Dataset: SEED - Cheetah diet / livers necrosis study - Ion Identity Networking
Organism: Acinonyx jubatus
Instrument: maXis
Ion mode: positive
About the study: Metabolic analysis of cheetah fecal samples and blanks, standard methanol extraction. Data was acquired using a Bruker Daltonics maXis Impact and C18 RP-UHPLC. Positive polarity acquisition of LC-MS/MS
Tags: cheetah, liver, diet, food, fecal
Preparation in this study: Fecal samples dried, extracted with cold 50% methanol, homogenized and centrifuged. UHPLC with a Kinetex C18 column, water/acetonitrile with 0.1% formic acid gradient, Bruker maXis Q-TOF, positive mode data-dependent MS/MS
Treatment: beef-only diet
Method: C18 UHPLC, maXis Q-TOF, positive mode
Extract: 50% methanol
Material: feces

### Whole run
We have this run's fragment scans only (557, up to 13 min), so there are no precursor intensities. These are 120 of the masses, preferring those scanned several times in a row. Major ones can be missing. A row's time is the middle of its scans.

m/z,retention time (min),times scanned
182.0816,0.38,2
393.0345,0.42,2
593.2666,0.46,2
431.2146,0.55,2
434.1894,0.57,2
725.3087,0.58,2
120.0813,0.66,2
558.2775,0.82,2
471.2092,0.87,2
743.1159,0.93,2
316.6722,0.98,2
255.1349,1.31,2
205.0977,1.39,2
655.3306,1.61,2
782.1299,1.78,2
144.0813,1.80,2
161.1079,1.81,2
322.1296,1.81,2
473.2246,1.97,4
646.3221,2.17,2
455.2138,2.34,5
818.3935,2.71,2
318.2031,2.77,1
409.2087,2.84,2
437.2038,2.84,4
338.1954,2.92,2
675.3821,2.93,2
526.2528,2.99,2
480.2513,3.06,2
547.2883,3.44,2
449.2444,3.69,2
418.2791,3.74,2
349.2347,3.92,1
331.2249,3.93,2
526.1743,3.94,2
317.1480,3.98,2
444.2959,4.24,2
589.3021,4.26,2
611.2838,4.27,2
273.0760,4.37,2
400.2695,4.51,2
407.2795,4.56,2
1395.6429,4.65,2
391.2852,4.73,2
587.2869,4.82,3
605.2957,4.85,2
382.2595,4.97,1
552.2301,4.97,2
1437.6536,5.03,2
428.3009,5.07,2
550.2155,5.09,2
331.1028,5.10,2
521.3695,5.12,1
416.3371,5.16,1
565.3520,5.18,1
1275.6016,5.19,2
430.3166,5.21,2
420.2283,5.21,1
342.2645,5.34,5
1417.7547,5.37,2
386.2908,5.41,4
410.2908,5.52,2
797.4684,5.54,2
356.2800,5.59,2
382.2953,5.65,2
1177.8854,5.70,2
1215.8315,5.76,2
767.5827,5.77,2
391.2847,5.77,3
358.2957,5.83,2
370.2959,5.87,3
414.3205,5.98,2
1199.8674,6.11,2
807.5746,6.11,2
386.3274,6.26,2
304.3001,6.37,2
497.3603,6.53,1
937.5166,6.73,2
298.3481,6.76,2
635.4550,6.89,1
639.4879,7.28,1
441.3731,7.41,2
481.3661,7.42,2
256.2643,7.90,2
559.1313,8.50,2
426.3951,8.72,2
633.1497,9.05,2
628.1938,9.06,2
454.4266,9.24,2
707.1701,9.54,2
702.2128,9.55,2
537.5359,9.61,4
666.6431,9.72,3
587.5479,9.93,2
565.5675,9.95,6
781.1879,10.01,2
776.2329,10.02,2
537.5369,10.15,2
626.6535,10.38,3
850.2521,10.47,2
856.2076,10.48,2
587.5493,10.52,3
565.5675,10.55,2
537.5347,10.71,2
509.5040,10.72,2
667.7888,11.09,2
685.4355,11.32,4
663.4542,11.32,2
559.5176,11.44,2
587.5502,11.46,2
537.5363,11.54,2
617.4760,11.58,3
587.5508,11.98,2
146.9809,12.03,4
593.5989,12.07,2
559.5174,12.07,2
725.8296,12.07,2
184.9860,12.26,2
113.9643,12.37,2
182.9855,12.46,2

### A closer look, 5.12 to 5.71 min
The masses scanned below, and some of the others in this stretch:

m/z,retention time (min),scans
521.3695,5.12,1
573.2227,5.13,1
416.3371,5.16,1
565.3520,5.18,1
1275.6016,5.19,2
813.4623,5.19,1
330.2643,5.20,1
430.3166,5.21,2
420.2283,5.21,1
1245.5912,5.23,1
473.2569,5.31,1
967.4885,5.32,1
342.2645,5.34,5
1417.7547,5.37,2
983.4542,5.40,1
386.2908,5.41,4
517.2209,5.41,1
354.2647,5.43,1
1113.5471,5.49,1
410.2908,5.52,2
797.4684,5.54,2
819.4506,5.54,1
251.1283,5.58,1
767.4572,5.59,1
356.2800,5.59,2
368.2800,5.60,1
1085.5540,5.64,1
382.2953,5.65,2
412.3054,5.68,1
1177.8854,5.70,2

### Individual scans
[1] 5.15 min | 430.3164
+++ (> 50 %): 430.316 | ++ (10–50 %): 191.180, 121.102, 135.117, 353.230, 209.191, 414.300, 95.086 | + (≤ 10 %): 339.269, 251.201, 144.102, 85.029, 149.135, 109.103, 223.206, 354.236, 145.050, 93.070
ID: Likely formula C23H43NO6 ([M+H]+, ion C23H44NO6+). Class: Fatty Acyls.

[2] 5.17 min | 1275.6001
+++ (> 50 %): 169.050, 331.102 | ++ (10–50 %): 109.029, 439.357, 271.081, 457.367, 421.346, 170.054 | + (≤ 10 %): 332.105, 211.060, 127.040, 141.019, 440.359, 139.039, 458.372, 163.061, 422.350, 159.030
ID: Peaks explained: 331.102 C14H19O9+, 169.050 C8H9O4+. Likely Soyasaponin Af, CC(=O)OCC1OC(OC2C(O)COC(OC3C(O)C(C)(C)CC4C5=CCC6C7(C)CCC(OC8OC(C(=O)O)C(O)C(O)C8OC8OC(CO)C(O)C(O)C8O)C(C)(CO)C7CCC6(C)C5(C)CCC43C)C2O)C(OC(C)=O)C(OC(C)=O)C1OC(C)=O or a close isomer (C61H94O28, [M+H]+). Class: Organooxygen compounds.

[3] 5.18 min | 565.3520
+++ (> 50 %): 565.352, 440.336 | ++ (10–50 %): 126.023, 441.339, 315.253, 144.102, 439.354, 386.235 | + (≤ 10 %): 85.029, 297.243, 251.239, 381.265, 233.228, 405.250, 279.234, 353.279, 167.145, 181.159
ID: Assigned product ions: 315.253 C18H35O4+, 126.023 C2H8NO3S+. Likely formula C27H52N2O8S ([M+H]+, ion C27H53N2O8S+). Class: Fatty Acyls.
Possible structures for C27H52N2O8S [M+H]+ (probability):
- C[N+](C)(C)CC(CC(=O)[O-])OC(=O)CCCCCCCCCCCCCCCCC(=O)NCCS(=O)(=O)O (in silico): 0.22
- something else: 0.78

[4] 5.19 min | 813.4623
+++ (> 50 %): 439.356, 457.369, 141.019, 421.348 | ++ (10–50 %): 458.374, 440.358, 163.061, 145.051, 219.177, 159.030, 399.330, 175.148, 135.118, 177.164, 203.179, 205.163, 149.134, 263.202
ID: Fragments with one fitting formula: 163.061 C6H11O5+.

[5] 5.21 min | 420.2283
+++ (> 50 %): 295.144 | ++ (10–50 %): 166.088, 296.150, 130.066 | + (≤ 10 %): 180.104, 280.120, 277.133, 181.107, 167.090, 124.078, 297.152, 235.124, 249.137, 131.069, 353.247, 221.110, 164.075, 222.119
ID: Best ion formula, uncertain: C25H30N3O3+.

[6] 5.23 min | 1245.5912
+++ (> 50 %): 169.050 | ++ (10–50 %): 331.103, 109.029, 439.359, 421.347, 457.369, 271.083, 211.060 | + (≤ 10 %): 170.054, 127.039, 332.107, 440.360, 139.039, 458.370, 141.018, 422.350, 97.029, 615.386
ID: Assigned ions: 457.369 C30H49O3+, 439.359 C30H47O2+, 421.347 C30H45O+, 331.103 C14H19O9+, 169.050 C8H9O4+, 109.029 C6H5O2+. Tentatively Soyasaponin Ah, CC(=O)OCC1OC(OC2C(O)COC(OC3C(O)C(C)(C)CC4C5=CCC6C7(C)CCC(OC8OC(C(=O)O)C(O)C(O)C8OC8OCC(O)C(O)C8O)C(C)(CO)C7CCC6(C)C5(C)CCC43C)C2O)C(OC(C)=O)C(OC(C)=O)C1OC(C)=O or a related isomer (C60H92O27, [M+H]+). Class: Prenol lipids.

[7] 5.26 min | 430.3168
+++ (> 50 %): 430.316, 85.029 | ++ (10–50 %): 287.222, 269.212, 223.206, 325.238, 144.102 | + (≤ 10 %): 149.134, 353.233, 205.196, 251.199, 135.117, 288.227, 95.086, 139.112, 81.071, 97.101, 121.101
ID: CAR 16:1;O2, C23H43NO6, [M+H]+; acylcarnitine by its class-specific fragments.

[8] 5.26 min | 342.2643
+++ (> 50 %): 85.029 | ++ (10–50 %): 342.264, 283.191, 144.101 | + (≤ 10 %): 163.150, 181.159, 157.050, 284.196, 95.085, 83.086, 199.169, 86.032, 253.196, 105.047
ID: Fragments: 283.191 C16H27O4+, 85.029 C4H5O2+. [M+H]+ of CAR 12:1, C19H35NO4 (rule-based lipid annotation). The chain is known only by its carbons and double bonds.

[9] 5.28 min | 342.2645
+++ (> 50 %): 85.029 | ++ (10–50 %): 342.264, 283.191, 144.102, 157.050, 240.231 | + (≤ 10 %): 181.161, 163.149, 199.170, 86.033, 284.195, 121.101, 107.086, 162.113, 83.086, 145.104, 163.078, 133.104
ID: Fragments: 283.191 C16H27O4+, 85.029 C4H5O2+. Level 3: CAR 12:1 | C19H35NO4 | [M+H]+.

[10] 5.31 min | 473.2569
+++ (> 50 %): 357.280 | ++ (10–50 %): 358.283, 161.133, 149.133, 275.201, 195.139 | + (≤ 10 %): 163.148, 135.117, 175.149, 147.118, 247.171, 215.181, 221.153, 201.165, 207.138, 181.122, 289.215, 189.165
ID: Composition C24H41O7S+; not identified further.

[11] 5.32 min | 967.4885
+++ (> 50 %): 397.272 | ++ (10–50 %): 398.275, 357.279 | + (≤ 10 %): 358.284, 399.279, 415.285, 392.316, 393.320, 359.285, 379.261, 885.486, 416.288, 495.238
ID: Composition C48H80NaO14S2+; not identified further. Class: Steroids and steroid derivatives.

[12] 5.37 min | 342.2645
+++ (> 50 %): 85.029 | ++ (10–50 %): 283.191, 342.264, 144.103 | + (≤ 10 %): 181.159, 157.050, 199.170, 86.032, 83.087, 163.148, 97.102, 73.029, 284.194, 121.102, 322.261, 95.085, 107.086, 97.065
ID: CAR 12:1, C19H35NO4, [M+H]+; acylcarnitine by its class-specific fragments.

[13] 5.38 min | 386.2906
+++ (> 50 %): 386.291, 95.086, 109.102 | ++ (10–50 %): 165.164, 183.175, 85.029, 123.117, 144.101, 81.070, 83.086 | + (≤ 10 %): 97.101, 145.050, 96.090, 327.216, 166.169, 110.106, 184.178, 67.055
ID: Composition C21H40NO5+; not identified further.

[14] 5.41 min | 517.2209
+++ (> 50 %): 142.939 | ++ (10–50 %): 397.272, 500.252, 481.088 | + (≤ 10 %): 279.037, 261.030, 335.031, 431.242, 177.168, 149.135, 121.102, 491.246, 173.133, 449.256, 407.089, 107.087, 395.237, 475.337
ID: Fragments with one fitting formula: 173.133 C13H17+, 121.102 C9H13+.

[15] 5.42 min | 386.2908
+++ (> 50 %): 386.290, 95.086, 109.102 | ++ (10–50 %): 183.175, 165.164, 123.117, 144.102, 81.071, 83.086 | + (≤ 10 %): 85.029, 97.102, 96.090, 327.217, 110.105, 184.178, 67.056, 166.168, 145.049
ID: Peaks explained: 183.175 C12H23O+, 165.164 C12H21+, 144.102 C7H14NO2+, 123.117 C9H15+, 109.102 C8H13+, 95.086 C7H11+. Likely formula C21H39NO5 ([M+H]+, ion C21H40NO5+).

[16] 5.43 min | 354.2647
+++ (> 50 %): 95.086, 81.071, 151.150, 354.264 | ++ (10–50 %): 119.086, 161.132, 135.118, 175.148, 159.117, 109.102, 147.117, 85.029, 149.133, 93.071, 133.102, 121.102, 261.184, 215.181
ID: Composition C20H36NO4+; not identified further.

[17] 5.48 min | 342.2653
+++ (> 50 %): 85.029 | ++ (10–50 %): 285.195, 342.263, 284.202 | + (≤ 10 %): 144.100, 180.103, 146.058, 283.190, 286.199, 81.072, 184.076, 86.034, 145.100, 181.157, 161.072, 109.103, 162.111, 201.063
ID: Composition C19H36NO4+; not identified further. Class: Fatty Acyls.

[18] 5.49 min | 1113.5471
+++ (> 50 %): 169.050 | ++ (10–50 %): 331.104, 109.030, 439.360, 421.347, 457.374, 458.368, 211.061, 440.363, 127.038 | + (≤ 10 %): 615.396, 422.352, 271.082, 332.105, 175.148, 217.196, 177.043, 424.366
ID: Composition C53H86NaO23+; not identified further. Another ion of the same compound would help confirm this.

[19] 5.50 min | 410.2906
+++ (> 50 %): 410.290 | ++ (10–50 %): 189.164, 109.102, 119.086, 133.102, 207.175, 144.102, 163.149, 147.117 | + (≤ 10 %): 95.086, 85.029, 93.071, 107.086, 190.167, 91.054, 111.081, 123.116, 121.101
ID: Likely formula C23H39NO5 ([M+H]+, ion C23H40NO5+).

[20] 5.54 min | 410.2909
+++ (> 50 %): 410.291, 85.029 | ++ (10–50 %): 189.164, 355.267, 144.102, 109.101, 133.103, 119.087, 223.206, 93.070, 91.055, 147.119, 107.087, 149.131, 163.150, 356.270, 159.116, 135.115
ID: Fragment formulas: 189.164 C14H21+, 144.102 C7H14NO2+, 85.029 C4H5O2+. [M+H]+ of CAR 16:3;O, C23H39NO5 (rule-based lipid annotation).

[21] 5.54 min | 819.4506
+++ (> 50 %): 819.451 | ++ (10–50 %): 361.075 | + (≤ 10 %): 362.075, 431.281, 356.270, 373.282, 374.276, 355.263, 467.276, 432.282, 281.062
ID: Tentatively Soyasaponin III, CC1(C)CC(O)C2(C)CCC3(C)C(=CCC4C5(C)CCC(OC6OC(C(=O)O)C(O)C(O)C6OC6OC(CO)C(O)C(O)C6O)C(C)(CO)C5CCC43C)C2C1 or a related isomer (C42H68O14, [M+Na]+). A better scan would help confirm this.

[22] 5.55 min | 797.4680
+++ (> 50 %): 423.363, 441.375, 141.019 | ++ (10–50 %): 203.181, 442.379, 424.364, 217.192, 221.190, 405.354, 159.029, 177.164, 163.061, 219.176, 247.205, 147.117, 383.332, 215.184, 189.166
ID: Comes out with scan 21, and together they fit one molecule, C42H68O14, as [M+Na]+ there and [M+H]+ here. Tentatively Soyasaponin III, CC1(C)CC(O)C2(C)CCC3(C)C(=CCC4C5(C)CCC(OC6OC(C(=O)O)C(O)C(O)C6OC6OC(CO)C(O)C(O)C6O)C(C)(CO)C5CCC43C)C2C1 or a related isomer (C42H68O14, [M+H]+). Class: Prenol lipids.

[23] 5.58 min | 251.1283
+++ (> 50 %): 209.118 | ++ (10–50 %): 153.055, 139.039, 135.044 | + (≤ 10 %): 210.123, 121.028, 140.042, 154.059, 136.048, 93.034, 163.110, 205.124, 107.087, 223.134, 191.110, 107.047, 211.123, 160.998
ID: Likely formula C14H18O4 ([M+H]+, ion C14H19O4+).

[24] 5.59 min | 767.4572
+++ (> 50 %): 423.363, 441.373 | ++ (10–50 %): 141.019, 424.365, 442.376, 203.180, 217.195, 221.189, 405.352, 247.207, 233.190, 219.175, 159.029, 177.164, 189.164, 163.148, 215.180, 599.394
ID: Likely Soyasaponin IV, CC1(C)CC(O)C2(C)CCC3(C)C(=CCC4C5(C)CCC(OC6OC(C(=O)O)C(O)C(O)C6OC6OCC(O)C(O)C6O)C(C)(CO)C5CCC43C)C2C1 or a close isomer (C41H66O13, [M+H]+).
Possible structures for C41H66O13 [M+H]+ (probability):
- Soyasaponin IV, CC1(C)CC(O)C2(C)CCC3(C)C(=CCC4C5(C)CCC(OC6OC(C(=O)O)C(O)C(O)C6OC6OCC(O)C(O)C6O)C(C)(CO)C5CCC43C)C2C1: 0.31
- CC1(C)CC(O)C2(C)CCC3(C)C(=CCC4C5(C)CCC(OC6OC(C(=O)O)C(O)C(O)C6OC6OC(CO)C(O)C6O)C(C)(CO)C5CCC43C)C2C1: 0.05
- something else: 0.64

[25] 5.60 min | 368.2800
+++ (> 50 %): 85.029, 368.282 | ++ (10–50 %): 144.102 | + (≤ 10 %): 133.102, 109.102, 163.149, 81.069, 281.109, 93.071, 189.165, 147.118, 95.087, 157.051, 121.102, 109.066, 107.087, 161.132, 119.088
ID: Composition C21H38NO4+; not identified further. Class: Fatty Acyls.

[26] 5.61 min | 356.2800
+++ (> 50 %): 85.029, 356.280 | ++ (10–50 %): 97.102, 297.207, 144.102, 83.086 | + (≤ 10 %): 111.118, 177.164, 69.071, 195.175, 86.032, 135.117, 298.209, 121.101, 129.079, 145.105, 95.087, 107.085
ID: Fragments: 297.207 C17H29O4+, 97.102 C7H13+, 85.029 C4H5O2+. acylcarnitine; CAR 13:1; C20H37NO4; [M+H]+.

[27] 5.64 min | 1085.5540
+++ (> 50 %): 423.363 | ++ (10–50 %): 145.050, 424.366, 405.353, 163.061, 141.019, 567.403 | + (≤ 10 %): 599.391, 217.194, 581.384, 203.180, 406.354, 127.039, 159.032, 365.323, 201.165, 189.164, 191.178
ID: Assigned ions: 423.363 C30H47O+, 145.050 C6H9O4+. Likely CC1=C(O)C(=O)CC(OC2CC(C)(C)CC3C4=CCC5C6(C)CCC(OC7OC(C(=O)O)C(O)C(O)C7OC7OC(CO)C(O)C(O)C7OC7OC(CO)C(O)C(O)C7O)C(C)(CO)C6CCC5(C)C4(C)CCC23C)O1 or a close isomer (C54H84O22, [M+H]+). Class: Prenol lipids.

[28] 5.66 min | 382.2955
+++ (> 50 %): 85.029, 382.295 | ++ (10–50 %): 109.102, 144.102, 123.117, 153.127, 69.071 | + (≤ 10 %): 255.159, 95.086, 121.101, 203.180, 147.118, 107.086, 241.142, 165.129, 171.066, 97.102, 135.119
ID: Fragment formulas: 144.102 C7H14NO2+, 123.117 C9H15+, 109.102 C8H13+, 85.029 C4H5O2+. Composition C22H40NO4+; not identified further.

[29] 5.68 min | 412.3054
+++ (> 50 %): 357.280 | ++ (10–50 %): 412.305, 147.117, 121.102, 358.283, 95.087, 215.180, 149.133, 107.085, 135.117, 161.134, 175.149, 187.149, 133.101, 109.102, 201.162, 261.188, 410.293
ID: Best ion formula, uncertain: C23H42NO5+. A better scan would help confirm this.

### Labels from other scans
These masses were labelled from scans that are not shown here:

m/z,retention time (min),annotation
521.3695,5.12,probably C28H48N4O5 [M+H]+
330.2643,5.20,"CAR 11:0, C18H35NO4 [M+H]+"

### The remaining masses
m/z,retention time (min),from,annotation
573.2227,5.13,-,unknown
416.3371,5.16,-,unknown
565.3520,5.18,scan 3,probably C27H52N2O8S [M+H]+
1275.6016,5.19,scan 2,"likely Soyasaponin Af or an isomer, C61H94O28 [M+H]+"
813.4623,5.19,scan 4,unknown
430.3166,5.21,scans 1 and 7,"CAR 16:1;O2, C23H43NO6 [M+H]+"
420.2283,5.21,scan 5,tentatively C25H30N3O3+
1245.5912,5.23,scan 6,"tentatively Soyasaponin Ah or an isomer, C60H92O27 [M+H]+"
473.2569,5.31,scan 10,probably C24H41O7S+
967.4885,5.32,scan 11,C48H80NaO14S2+
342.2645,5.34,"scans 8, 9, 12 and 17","CAR 12:1, C19H35NO4 [M+H]+"
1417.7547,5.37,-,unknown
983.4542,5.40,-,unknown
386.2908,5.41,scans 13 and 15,probably C21H39NO5 [M+H]+
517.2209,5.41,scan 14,unknown
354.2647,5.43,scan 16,C20H36NO4+
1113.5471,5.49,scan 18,probably C53H86NaO23+
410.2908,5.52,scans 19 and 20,"CAR 16:3;O, C23H39NO5 [M+H]+"
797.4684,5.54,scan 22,"tentatively Soyasaponin III or an isomer, C42H68O14 [M+H]+"
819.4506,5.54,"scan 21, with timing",probably [M+Na]+ of the molecule that gives 797.4684 (tentatively Soyasaponin III or an isomer)
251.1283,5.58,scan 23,probably C14H18O4 [M+H]+
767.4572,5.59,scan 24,"likely Soyasaponin IV or an isomer, C41H66O13 [M+H]+"
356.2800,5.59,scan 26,"CAR 13:1, C20H37NO4 [M+H]+"
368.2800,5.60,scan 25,C21H38NO4+
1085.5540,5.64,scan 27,"likely CC1=C(O)C(=O)CC(OC2CC(C)(C)CC3C4=CCC5C6(C)CCC(OC7OC(C(=O)O)C(O)C(O)C7OC7OC(CO)C(O)C(O)C7OC7OC(CO)C(O)C(O)C7O)C(C)(CO)C6CCC5(C)C4(C)CCC23C)O1 or an isomer, C54H84O22 [M+H]+"
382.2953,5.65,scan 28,C22H40NO4+
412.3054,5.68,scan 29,tentatively C23H42NO5+
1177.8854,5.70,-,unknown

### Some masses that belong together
- At 5.54 min, 2 masses probably come from one molecule, tentatively Soyasaponin III or an isomer (C42H68O14): 797.4684 [M+H]+ and 819.4506 [M+Na]+.